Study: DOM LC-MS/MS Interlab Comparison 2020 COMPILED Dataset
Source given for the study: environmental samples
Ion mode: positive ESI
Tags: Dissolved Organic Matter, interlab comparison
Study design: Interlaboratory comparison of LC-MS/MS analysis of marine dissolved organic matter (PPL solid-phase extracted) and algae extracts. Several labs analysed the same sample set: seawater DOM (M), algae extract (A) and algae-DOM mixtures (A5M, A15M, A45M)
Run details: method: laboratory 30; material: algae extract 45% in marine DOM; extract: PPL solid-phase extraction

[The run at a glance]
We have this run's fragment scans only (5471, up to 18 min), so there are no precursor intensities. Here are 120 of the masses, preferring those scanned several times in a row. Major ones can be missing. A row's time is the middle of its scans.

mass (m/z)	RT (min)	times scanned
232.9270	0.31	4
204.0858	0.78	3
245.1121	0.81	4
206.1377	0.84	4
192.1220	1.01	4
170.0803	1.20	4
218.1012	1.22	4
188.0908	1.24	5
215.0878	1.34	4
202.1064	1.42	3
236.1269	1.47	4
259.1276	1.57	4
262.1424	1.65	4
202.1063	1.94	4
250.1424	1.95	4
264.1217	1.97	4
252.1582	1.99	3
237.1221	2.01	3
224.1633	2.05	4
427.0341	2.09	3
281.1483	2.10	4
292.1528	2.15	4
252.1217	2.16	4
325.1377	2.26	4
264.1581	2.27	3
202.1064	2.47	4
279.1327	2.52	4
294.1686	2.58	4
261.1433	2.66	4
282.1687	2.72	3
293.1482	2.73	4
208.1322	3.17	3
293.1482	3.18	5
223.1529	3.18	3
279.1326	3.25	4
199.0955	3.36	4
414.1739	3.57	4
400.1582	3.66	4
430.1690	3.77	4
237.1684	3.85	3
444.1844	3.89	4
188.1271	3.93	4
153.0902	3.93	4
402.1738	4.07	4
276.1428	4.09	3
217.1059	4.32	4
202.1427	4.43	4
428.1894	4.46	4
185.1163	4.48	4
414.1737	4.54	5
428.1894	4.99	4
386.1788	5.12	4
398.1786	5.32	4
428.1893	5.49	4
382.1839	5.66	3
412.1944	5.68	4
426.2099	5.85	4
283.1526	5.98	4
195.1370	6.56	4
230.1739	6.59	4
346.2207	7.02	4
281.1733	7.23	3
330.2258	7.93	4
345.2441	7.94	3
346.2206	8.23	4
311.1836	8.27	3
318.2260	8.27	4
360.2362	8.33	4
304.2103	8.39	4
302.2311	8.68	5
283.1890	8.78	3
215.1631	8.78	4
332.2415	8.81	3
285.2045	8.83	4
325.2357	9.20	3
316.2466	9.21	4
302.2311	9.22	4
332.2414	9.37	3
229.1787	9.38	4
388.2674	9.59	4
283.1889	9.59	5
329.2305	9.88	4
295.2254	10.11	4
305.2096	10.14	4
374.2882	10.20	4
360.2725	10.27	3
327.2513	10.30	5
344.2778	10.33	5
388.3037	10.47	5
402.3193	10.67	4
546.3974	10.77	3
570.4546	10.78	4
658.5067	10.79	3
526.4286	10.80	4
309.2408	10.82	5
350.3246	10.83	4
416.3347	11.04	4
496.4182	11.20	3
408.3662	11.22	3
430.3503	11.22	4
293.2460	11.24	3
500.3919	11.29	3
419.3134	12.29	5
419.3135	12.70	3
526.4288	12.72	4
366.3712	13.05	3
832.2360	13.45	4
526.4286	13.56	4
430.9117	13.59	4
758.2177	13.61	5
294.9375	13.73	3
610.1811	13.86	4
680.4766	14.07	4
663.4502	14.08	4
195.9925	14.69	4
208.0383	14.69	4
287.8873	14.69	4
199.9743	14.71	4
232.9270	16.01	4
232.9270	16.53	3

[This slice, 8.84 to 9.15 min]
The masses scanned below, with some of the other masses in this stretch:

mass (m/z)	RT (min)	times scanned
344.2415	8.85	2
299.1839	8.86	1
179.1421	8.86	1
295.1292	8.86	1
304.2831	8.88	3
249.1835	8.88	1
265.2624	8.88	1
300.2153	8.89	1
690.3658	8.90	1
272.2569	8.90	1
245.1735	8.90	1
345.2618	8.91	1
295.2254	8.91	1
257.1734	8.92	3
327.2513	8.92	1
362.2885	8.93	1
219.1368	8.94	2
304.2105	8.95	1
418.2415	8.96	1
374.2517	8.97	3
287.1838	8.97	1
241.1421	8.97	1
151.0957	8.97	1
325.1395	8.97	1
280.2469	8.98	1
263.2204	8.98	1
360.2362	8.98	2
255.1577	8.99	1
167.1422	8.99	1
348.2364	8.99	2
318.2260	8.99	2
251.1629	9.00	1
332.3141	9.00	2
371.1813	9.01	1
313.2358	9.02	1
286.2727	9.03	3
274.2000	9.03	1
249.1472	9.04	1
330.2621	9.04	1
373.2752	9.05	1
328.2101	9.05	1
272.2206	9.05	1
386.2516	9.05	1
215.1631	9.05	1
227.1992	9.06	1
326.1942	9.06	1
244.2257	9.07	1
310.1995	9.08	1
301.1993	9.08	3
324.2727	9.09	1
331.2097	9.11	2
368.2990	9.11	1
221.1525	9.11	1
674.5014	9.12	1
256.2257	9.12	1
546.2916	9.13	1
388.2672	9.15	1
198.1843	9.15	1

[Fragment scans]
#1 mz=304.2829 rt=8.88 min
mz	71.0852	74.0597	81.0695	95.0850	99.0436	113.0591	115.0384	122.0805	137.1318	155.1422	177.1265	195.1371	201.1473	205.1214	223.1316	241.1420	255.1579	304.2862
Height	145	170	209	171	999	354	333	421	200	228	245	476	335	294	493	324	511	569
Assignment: Fragments with one fitting formula: 122.0805 C4H12NO3+, 99.0436 C5H7O2+, 95.0850 C7H11+, 81.0695 C6H9+, 74.0597 C3H8NO+, 71.0852 C5H11+. Formula: undetermined. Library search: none.

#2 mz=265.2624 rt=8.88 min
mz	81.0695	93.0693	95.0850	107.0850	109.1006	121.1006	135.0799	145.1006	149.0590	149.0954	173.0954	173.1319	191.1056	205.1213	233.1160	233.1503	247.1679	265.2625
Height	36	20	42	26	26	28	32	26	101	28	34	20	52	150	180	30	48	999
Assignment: Fragments with one fitting formula: 121.1006 C9H13+, 109.1006 C8H13+, 107.0850 C8H11+, 95.0850 C7H11+, 93.0693 C7H9+, 81.0695 C6H9+. Formula: undetermined. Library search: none.

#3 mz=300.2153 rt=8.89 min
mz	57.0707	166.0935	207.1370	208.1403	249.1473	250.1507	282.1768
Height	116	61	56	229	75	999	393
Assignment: Ion formula C16H30NO4+; adduct and structure open. This scan alone may not settle the call. Much of the strong signal is not assigned to this ion.

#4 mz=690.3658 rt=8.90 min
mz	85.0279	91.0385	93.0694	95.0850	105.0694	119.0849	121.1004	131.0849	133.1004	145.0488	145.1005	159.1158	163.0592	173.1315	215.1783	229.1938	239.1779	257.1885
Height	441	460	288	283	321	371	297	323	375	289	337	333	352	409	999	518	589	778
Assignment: Best ion formula, uncertain: C33H56NO14+.
Peak formulas, by exact mass:
- 257.1885 C18H25O+
- 239.1779 C18H23+
- 229.1938 C17H25+
- 215.1783 C16H23+
- 173.1315 C13H17+
- 163.0592 C6H11O5+
- 159.1158 C12H15+
- 145.1005 C11H13+
- 145.0488 C6H9O4+
- 133.1004 C10H13+
- 131.0849 C10H11+
- 121.1004 C9H13+
- 119.0849 C9H11+
- 105.0694 C8H9+
- 95.0850 C7H11+
- 93.0694 C7H9+
- 91.0385 C3H7O3+
- 85.0279 C4H5O2+

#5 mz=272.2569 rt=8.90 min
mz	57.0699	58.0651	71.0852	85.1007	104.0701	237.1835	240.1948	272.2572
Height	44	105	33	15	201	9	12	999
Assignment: Tentatively 2-(Dodecyldimethylammonio)acetate, CCCCCCCCCCCC[N+](C)(C)CC(=O)[O-] or a related isomer (C16H33NO2, [M+H]+). Class: Carboxylic acids and derivatives.
Peak formulas, by exact mass:
- 272.2572 C16H34NO2+ precursor
- 104.0701 C4H10NO2+
- 85.1007 C6H13+
- 71.0852 C5H11+
- 58.0651 C3H8N+
- 57.0699 C4H9+

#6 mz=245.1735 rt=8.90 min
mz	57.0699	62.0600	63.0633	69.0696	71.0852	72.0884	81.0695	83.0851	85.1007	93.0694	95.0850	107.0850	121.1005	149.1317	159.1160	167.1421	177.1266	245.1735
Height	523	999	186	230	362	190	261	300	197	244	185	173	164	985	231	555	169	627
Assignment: C13H25O4+; most likely C13H24O4 as [M+H]+. No structure assigned.
Peak formulas, by exact mass:
- 245.1735 C13H25O4+ precursor
- 177.1266 C12H17O+
- 167.1421 C11H19O+ loss of C2H6O3
- 159.1160 C12H15+
- 149.1317 C11H17+
- 121.1005 C9H13+
- 107.0850 C8H11+
- 95.0850 C7H11+
- 93.0694 C7H9+
- 85.1007 C6H13+
- 83.0851 C6H11+
- 81.0695 C6H9+
- 71.0852 C5H11+
- 69.0696 C5H9+
- 57.0699 C4H9+

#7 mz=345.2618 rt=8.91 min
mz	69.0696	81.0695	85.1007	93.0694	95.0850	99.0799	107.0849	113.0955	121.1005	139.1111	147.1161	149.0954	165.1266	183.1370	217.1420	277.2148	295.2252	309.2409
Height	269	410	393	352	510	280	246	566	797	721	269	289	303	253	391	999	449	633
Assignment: Tentatively the lipid FA 18:1;O3 methyl ester (C19H36O5, [M+H]+).
Peak formulas, by exact mass:
- 309.2409 C19H33O3+ loss of 2 H2O
- 295.2252 C18H31O3+
- 277.2148 C18H29O2+
- 217.1420 C11H21O4+
- 183.1370 C11H19O2+
- 165.1266 C11H17O+
- 149.0954 C10H13O+
- 147.1161 C11H15+
- 139.1111 C9H15O+
- 121.1005 C9H13+
- 113.0955 C7H13O+
- 107.0849 C8H11+
- 99.0799 C6H11O+
- 95.0850 C7H11+
- 93.0694 C7H9+
- 85.1007 C6H13+
- 81.0695 C6H9+
- 69.0696 C5H9+

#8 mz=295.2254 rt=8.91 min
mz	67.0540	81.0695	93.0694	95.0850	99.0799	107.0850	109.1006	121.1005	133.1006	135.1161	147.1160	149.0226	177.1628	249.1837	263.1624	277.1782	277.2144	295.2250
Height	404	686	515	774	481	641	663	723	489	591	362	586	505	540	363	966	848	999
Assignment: Ion formula C18H31O3+; adduct and structure open.
Peak formulas, by exact mass:
- 295.2250 C18H31O3+ precursor
- 277.2144 C18H29O2+ loss of H2O
- 249.1837 C16H25O2+ loss of C2H6O
- 177.1628 C13H21+
- 147.1160 C11H15+
- 135.1161 C10H15+
- 133.1006 C10H13+
- 121.1005 C9H13+
- 109.1006 C8H13+
- 107.0850 C8H11+
- 99.0799 C6H11O+
- 95.0850 C7H11+
- 93.0694 C7H9+
- 81.0695 C6H9+
- 67.0540 C5H7+

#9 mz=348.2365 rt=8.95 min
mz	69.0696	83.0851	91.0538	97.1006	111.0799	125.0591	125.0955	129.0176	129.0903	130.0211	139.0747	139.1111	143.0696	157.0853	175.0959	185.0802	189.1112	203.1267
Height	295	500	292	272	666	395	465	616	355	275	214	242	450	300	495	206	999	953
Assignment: Ion formula C17H34NO6+; adduct and structure open.
Peak formulas, by exact mass:
- 203.1267 C10H19O4+
- 189.1112 C9H17O4+
- 185.0802 C9H13O4+
- 175.0959 C8H15O4+
- 157.0853 C8H13O3+
- 143.0696 C7H11O3+
- 139.1111 C9H15O+
- 139.0747 C8H11O2+
- 129.0903 C7H13O2+
- 129.0176 C5H5O4+
- 125.0955 C8H13O+
- 125.0591 C7H9O2+
- 111.0799 C7H11O+
- 97.1006 C7H13+
- 91.0538 C7H7+
- 83.0851 C6H11+
- 69.0696 C5H9+

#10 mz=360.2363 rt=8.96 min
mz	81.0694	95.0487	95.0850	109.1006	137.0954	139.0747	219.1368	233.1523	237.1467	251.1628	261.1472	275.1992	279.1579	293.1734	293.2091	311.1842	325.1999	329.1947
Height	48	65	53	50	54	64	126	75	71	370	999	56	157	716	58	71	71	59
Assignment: C18H34NO6+; most likely C18H30O6 as [M+NH4]+. No structure assigned.
Peak formulas, by exact mass:
- 329.1947 C17H29O6+ loss of CH5N
- 325.1999 C18H29O5+ loss of H2O + NH3
- 311.1842 C17H27O5+
- 293.1734 C17H25O4+
- 279.1579 C16H23O4+
- 261.1472 C16H21O3+
- 251.1628 C15H23O3+
- 233.1523 C15H21O2+
- 139.0747 C8H11O2+
- 137.0954 C9H13O+
- 109.1006 C8H13+
- 95.0850 C7H11+
- 95.0487 C6H7O+
- 81.0694 C6H9+

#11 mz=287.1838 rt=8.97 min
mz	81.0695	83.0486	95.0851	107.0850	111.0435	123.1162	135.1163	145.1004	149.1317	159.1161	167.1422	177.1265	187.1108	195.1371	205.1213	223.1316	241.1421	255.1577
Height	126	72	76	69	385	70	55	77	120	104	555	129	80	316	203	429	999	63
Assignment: C15H27O5+; most likely C15H26O5 as [M+H]+. No structure assigned.
Peak formulas, by exact mass:
- 255.1577 C14H23O4+ loss of CH4O
- 241.1421 C13H21O4+ loss of C2H6O
- 223.1316 C13H19O3+
- 205.1213 C13H17O2+
- 195.1371 C12H19O2+ loss of C3H8O3
- 187.1108 C13H15O+
- 177.1265 C12H17O+
- 167.1422 C11H19O+
- 159.1161 C12H15+
- 149.1317 C11H17+
- 145.1004 C11H13+
- 135.1163 C10H15+
- 123.1162 C9H15+
- 111.0435 C6H7O2+
- 107.0850 C8H11+
- 95.0851 C7H11+
- 83.0486 C5H7O+
- 81.0695 C6H9+

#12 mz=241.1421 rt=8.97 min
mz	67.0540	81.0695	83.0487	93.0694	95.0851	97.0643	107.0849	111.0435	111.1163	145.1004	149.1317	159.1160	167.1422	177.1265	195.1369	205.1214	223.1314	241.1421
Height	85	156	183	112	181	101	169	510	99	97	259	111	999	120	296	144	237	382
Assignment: Ion formula C13H21O4+; adduct and structure open.
Peak formulas, by exact mass:
- 241.1421 C13H21O4+ precursor
- 223.1314 C13H19O3+ loss of H2O
- 205.1214 C13H17O2+ loss of 2 H2O
- 195.1369 C12H19O2+ loss of CH2O2
- 177.1265 C12H17O+ loss of CH2O2 + H2O
- 167.1422 C11H19O+ loss of C2H2O3
- 159.1160 C12H15+
- 149.1317 C11H17+ loss of C2H4O4
- 145.1004 C11H13+
- 111.1163 C8H15+
- 111.0435 C6H7O2+
- 107.0849 C8H11+
- 97.0643 C6H9O+
- 95.0851 C7H11+
- 93.0694 C7H9+
- 83.0487 C5H7O+
- 81.0695 C6H9+
- 67.0540 C5H7+

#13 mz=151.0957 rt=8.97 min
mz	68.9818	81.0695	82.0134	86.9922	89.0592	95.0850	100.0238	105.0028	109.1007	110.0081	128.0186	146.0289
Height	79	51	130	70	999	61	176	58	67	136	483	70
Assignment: Tentatively Triethylene glycol, OCCOCCOCCO or a related isomer (C6H14O4, [M+H]+). Class: Organooxygen compounds.
Peak formulas, by exact mass:
- 89.0592 C4H9O2+ loss of C2H6O2
Candidates for C6H14O4 [M+H]+, with the chance of each:
- Triethylene glycol, OCCOCCOCCO (46%)
- not listed (54%)

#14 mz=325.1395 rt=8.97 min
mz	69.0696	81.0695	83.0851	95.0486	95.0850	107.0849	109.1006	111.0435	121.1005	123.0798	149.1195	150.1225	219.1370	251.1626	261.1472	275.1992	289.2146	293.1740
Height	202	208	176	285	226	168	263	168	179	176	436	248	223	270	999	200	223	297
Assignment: Comes out with scan 11, and the two masses fit one molecule, C15H26O5, as [M+H]+ there and [M+K]+ here. The ion is then C15H26KO5+.
Peak formulas, by exact mass:
- 251.1626 C15H23O3+
- 219.1370 C14H19O2+
- 123.0798 C8H11O+
- 121.1005 C9H13+
- 111.0435 C6H7O2+
- 109.1006 C8H13+
- 107.0849 C8H11+
- 95.0850 C7H11+
- 95.0486 C6H7O+
- 83.0851 C6H11+
- 81.0695 C6H9+
- 69.0696 C5H9+

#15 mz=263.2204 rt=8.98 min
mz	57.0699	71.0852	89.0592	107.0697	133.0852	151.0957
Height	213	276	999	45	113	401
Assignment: Tentatively 2-[2-(2-octoxyethoxy)ethoxy]ethanol, CCCCCCCCOCCOCCOCCO (C14H30O4, [M+H]+). Class: Organooxygen compounds.
Peak formulas, by exact mass:
- 151.0957 C6H15O4+
- 107.0697 C4H11O3+
- 71.0852 C5H11+
- 57.0699 C4H9+
Candidates for C14H30O4 [M+H]+, with the chance of each:
- 2-[2-(2-octoxyethoxy)ethoxy]ethanol, CCCCCCCCOCCOCCOCCO (59%)
- 2-[2-[2-(2-ethylhexoxy)ethoxy]ethoxy]ethanol, CCCCC(CC)COCCOCCOCCO (4%)
- not listed (37%)

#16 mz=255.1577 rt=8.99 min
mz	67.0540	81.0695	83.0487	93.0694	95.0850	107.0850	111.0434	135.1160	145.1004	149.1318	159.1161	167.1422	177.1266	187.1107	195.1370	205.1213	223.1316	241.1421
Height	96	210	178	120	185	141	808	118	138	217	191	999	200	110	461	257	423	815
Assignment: C14H23O4+; most likely C14H22O4 as [M+H]+. No structure assigned.
Peak formulas, by exact mass:
- 241.1421 C13H21O4+ loss of CH2
- 223.1316 C13H19O3+ loss of CH4O
- 205.1213 C13H17O2+
- 195.1370 C12H19O2+ loss of C2H4O2
- 187.1107 C13H15O+
- 177.1266 C12H17O+ loss of C2H6O3
- 167.1422 C11H19O+ loss of C3H4O3
- 159.1161 C12H15+
- 149.1318 C11H17+
- 145.1004 C11H13+
- 135.1160 C10H15+
- 111.0434 C6H7O2+
- 107.0850 C8H11+
- 95.0850 C7H11+
- 93.0694 C7H9+
- 83.0487 C5H7O+
- 81.0695 C6H9+
- 67.0540 C5H7+

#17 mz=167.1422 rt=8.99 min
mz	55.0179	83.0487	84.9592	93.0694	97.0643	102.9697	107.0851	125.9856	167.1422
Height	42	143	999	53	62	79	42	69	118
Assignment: Ion formula C11H19O+; adduct and structure open. Much of the strong signal is not assigned to this ion.

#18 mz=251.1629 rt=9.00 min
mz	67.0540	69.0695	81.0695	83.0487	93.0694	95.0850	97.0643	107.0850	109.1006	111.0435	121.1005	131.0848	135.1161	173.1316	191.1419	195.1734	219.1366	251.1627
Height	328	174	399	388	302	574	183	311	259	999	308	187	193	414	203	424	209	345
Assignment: Ion formula C15H23O3+; adduct and structure open.
Peak formulas, by exact mass:
- 251.1627 C15H23O3+ precursor
- 219.1366 C14H19O2+ loss of CH4O
- 195.1734 C13H23O+ loss of C2O2
- 191.1419 C13H19O+ loss of C2H4O2
- 173.1316 C13H17+ loss of C2H6O3
- 135.1161 C10H15+
- 131.0848 C10H11+
- 121.1005 C9H13+
- 111.0435 C6H7O2+
- 109.1006 C8H13+
- 107.0850 C8H11+
- 97.0643 C6H9O+
- 95.0850 C7H11+
- 93.0694 C7H9+
- 83.0487 C5H7O+
- 81.0695 C6H9+
- 69.0695 C5H9+
- 67.0540 C5H7+

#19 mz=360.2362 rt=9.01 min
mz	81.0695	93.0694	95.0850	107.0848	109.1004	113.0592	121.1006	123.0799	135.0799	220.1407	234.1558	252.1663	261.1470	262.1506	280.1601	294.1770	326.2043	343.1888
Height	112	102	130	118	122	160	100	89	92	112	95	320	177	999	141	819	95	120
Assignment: Ion formula C18H34NO6+; adduct and structure open. This scan alone may not settle the call. Much of the strong signal is not assigned to this ion.

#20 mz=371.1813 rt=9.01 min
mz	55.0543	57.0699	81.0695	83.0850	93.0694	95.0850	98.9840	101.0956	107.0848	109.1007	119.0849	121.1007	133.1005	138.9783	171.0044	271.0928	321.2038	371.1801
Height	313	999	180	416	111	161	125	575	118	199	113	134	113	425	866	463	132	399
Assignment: C15H32O8P+; most likely C15H31O8P as [M+H]+. No structure assigned.
Peak formulas, by exact mass:
- 371.1801 C15H32O8P+ precursor
- 271.0928 C9H20O7P+
- 171.0044 C3H8O6P+
- 138.9783 C2H4O5P+
- 133.1005 C10H13+
- 121.1007 C9H13+
- 119.0849 C9H11+
- 109.1007 C8H13+
- 107.0848 C8H11+
- 101.0956 C6H13O+
- 98.9840 H4O4P+
- 95.0850 C7H11+
- 93.0694 C7H9+
- 83.0850 C6H11+
- 81.0695 C6H9+
- 57.0699 C4H9+
- 55.0543 C4H7+
Candidates for C15H31O8P [M+H]+, with the chance of each:
- CCCCOCCOP(=O)(OCCOCCCC)OCC(=O)OC (in silico) (13%)
- not listed (87%)

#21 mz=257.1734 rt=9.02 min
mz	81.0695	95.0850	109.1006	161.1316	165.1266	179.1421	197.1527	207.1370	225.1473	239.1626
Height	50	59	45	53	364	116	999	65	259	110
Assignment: C14H25O4+; most likely C14H24O4 as [M+H]+. No structure assigned.
Peak formulas, by exact mass:
- 239.1626 C14H23O3+ loss of H2O
- 225.1473 C13H21O3+ loss of CH4O
- 207.1370 C13H19O2+
- 197.1527 C12H21O2+ loss of C2H4O2
- 179.1421 C12H19O+ loss of C2H6O3
- 165.1266 C11H17O+ loss of C3H8O3
- 161.1316 C12H17+
- 109.1006 C8H13+
- 95.0850 C7H11+
- 81.0695 C6H9+

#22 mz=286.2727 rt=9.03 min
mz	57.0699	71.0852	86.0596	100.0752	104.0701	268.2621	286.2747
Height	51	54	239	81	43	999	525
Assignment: C17H35NO2, [M+H]+: SPB 17:1;O2 or an isomer (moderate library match). Alternative with the same formula: 3-hydroxylauroyl amylamine.
Peak formulas, by exact mass:
- 286.2747 C17H36NO2+ precursor
- 268.2621 C17H34NO+ loss of H2O

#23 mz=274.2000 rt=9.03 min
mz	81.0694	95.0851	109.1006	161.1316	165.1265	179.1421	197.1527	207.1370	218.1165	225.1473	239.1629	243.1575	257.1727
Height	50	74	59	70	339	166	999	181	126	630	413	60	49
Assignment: Best ion formula, uncertain: C14H28NO4+. This ion alone may not settle the call.
Peak formulas, by exact mass:
- 257.1727 C14H25O4+ loss of NH3
- 243.1575 C13H23O4+ loss of CH5N
- 239.1629 C14H23O3+ loss of H2O + NH3
- 225.1473 C13H21O3+
- 207.1370 C13H19O2+
- 197.1527 C12H21O2+ loss of C2H7NO2
- 179.1421 C12H19O+
- 165.1265 C11H17O+
- 161.1316 C12H17+
- 109.1006 C8H13+
- 95.0851 C7H11+
- 81.0694 C6H9+

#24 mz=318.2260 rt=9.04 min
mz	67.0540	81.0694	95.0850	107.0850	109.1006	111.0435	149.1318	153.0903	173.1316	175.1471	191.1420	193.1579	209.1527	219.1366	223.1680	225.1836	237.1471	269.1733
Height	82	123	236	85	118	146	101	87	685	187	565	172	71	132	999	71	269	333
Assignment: Ion formula C16H32NO5+; adduct and structure open.
Peak formulas, by exact mass:
- 269.1733 C15H25O4+
- 237.1471 C14H21O3+
- 225.1836 C14H25O2+ loss of C2H7NO3
- 223.1680 C14H23O2+
- 219.1366 C14H19O2+
- 209.1527 C13H21O2+
- 193.1579 C13H21O+
- 191.1420 C13H19O+
- 175.1471 C13H19+
- 173.1316 C13H17+
- 153.0903 C9H13O2+
- 149.1318 C11H17+
- 111.0435 C6H7O2+
- 109.1006 C8H13+
- 107.0850 C8H11+
- 95.0850 C7H11+
- 81.0694 C6H9+
- 67.0540 C5H7+

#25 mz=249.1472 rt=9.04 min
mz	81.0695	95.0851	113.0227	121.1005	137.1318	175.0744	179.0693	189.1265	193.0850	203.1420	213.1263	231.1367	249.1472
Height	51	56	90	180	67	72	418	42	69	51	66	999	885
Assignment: C15H21O3+; most likely C15H20O3 as [M+H]+. No structure assigned.
Peak formulas, by exact mass:
- 249.1472 C15H21O3+ precursor
- 231.1367 C15H19O2+ loss of H2O
- 213.1263 C15H17O+ loss of 2 H2O
- 203.1420 C14H19O+ loss of CH2O2
- 193.0850 C11H13O3+ loss of C4H8
- 189.1265 C13H17O+ loss of C2H4O2
- 179.0693 C10H11O3+ loss of C5H10
- 175.0744 C11H11O2+ loss of C4H10O
- 137.1318 C10H17+
- 121.1005 C9H13+
- 113.0227 C5H5O3+
- 95.0851 C7H11+
- 81.0695 C6H9+

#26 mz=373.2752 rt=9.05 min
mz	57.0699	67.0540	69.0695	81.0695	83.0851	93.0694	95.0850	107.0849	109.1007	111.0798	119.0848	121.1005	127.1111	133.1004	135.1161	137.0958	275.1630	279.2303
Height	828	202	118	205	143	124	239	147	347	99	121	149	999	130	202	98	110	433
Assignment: Fragments with one fitting formula: 137.0958 C9H13O+, 135.1161 C10H15+, 133.1004 C10H13+, 127.1111 C8H15O+, 121.1005 C9H13+, 119.0848 C9H11+, 111.0798 C7H11O+, 109.1007 C8H13+, 107.0849 C8H11+, 95.0850 C7H11+, 93.0694 C7H9+, 83.0851 C6H11+, 81.0695 C6H9+, 69.0695 C5H9+, 67.0540 C5H7+, 57.0699 C4H9+. Tentative formulas, best first: C21H41O3S+, score 0.48. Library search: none.

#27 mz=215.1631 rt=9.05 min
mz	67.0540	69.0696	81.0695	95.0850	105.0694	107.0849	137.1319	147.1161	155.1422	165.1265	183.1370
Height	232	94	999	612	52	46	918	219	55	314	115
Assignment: C12H23O3+; most likely C12H22O3 as [M+H]+. No structure assigned.
Peak formulas, by exact mass:
- 183.1370 C11H19O2+ loss of CH4O
- 165.1265 C11H17O+
- 155.1422 C10H19O+ loss of C2H4O2
- 147.1161 C11H15+
- 137.1319 C10H17+ loss of C2H6O3
- 107.0849 C8H11+
- 105.0694 C8H9+
- 95.0850 C7H11+
- 81.0695 C6H9+
- 69.0696 C5H9+
- 67.0540 C5H7+

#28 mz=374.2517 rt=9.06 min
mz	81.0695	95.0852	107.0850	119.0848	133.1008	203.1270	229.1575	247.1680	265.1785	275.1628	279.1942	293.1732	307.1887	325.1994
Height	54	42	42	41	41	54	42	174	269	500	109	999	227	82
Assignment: C19H36NO6+; most likely C19H32O6 as [M+NH4]+. No structure assigned.
Peak formulas, by exact mass:
- 325.1994 C18H29O5+
- 307.1887 C18H27O4+
- 293.1732 C17H25O4+
- 279.1942 C17H27O3+
- 275.1628 C17H23O3+
- 265.1785 C16H25O3+
- 247.1680 C16H23O2+
- 229.1575 C16H21O+
- 203.1270 C10H19O4+
- 133.1008 C10H13+
- 119.0848 C9H11+
- 107.0850 C8H11+
- 95.0852 C7H11+
- 81.0695 C6H9+

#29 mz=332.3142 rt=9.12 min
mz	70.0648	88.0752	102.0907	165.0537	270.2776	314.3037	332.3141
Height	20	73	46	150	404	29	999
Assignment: Ion formula C19H42NO3+; adduct and structure open.
Peak formulas, by exact mass:
- 332.3141 C19H42NO3+ precursor
- 314.3037 C19H40NO2+ loss of H2O
- 270.2776 C17H36NO+ loss of C2H6O2
- 102.0907 C5H12NO+
- 88.0752 C4H10NO+
- 70.0648 C4H8N+

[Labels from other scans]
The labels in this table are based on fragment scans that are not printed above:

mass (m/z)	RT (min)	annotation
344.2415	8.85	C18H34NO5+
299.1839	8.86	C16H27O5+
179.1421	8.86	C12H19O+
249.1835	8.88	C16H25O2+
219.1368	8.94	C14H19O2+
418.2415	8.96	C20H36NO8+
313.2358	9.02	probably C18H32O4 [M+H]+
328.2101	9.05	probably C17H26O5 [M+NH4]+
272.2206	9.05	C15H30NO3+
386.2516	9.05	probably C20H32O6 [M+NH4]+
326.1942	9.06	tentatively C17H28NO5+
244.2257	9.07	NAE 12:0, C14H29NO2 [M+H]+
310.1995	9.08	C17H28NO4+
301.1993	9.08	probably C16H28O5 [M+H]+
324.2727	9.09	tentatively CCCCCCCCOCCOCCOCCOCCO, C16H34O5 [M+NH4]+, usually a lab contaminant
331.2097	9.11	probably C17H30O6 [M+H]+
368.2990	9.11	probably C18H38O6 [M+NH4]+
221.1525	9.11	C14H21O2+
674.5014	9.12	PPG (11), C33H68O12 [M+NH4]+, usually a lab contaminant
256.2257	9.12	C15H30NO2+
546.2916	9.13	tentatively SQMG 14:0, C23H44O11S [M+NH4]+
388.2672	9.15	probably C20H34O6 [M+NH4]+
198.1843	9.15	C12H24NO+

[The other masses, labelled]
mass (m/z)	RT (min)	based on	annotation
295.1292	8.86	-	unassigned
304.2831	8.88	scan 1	unassigned
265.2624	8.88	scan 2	unassigned
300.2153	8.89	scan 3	probably C16H30NO4+ (the spectrum may be mixed)
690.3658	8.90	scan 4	tentatively C33H56NO14+
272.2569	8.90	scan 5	tentatively 2-(Dodecyldimethylammonio)acetate or an isomer, C16H33NO2 [M+H]+, usually a lab contaminant
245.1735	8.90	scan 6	probably C13H24O4 [M+H]+
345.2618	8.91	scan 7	tentatively FA 18:1;O3 methyl ester, C19H36O5 [M+H]+
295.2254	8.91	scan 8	C18H31O3+
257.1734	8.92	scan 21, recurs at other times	probably C14H24O4 [M+H]+ (perhaps background, or a peak's tail)
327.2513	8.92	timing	probably [M+H-H2O]+ of the molecule that gives 345.2618 (tentatively FA 18:1;O3 methyl ester)
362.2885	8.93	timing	probably [M+NH4]+ of the molecule that gives 345.2618 (tentatively FA 18:1;O3 methyl ester)
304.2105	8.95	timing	probably [M+NH4]+ of the molecule that gives 287.1838 (C15H26O5)
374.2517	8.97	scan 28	probably C19H32O6 [M+NH4]+
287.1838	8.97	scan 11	probably C15H26O5 [M+H]+
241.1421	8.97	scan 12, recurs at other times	C13H21O4+ (perhaps background, or a peak's tail)
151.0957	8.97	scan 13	tentatively Triethylene glycol or an isomer, C6H14O4 [M+H]+, usually a lab contaminant
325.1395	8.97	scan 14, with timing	probably [M+K]+ of the molecule that gives 287.1838 (C15H26O5)
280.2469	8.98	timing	probably [M+NH4]+ of the molecule that gives 263.2204 (tentatively 2-[2-(2-octoxyethoxy)ethoxy]ethanol), usually a lab contaminant
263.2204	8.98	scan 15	tentatively 2-[2-(2-octoxyethoxy)ethoxy]ethanol, C14H30O4 [M+H]+, usually a lab contaminant
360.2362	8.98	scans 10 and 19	probably C18H30O6 [M+NH4]+
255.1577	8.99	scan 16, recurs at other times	probably C14H22O4 [M+H]+ (perhaps background, or a peak's tail)
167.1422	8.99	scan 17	probably C11H19O+ (the spectrum may be mixed)
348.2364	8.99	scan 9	C17H34NO6+
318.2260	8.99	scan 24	C16H32NO5+
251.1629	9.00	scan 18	C15H23O3+
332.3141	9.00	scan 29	C19H42NO3+
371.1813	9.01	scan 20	probably C15H31O8P [M+H]+
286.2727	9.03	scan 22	tentatively SPB 17:1;O2 or an isomer, C17H35NO2 [M+H]+
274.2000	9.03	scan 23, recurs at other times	tentatively C14H28NO4+ (perhaps background, or a peak's tail)
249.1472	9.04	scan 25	probably C15H20O3 [M+H]+
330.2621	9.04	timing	probably [M+NH4]+ of the molecule that gives 313.2358 (C18H32O4)
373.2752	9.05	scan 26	unassigned
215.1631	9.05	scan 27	probably C12H22O3 [M+H]+
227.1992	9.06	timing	probably [M+H-NH3]+ of the molecule that gives 244.2257 (NAE 12:0)

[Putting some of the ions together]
- At 8.91 min, 3 masses probably come from one molecule, tentatively FA 18:1;O3 methyl ester (C19H36O5): 345.2618 [M+H]+, 362.2885 [M+NH4]+ and 327.2513 [M+H-H2O]+.
- At 8.97 min, 3 masses probably come from one molecule, C15H26O5: 287.1838 [M+H]+, 304.2105 [M+NH4]+ and 325.1395 [M+K]+.
- At 8.98 min, 2 masses probably come from one molecule, tentatively 2-[2-(2-octoxyethoxy)ethoxy]ethanol (C14H30O4), usually a lab contaminant: 263.2204 [M+H]+ and 280.2469 [M+NH4]+.
- At 9.02 min, 2 masses probably come from one molecule, C18H32O4: 313.2358 [M+H]+ and 330.2621 [M+NH4]+.
- At 9.07 min, 2 masses probably come from one molecule, NAE 12:0 (C14H29NO2): 244.2257 [M+H]+ and 227.1992 [M+H-NH3]+.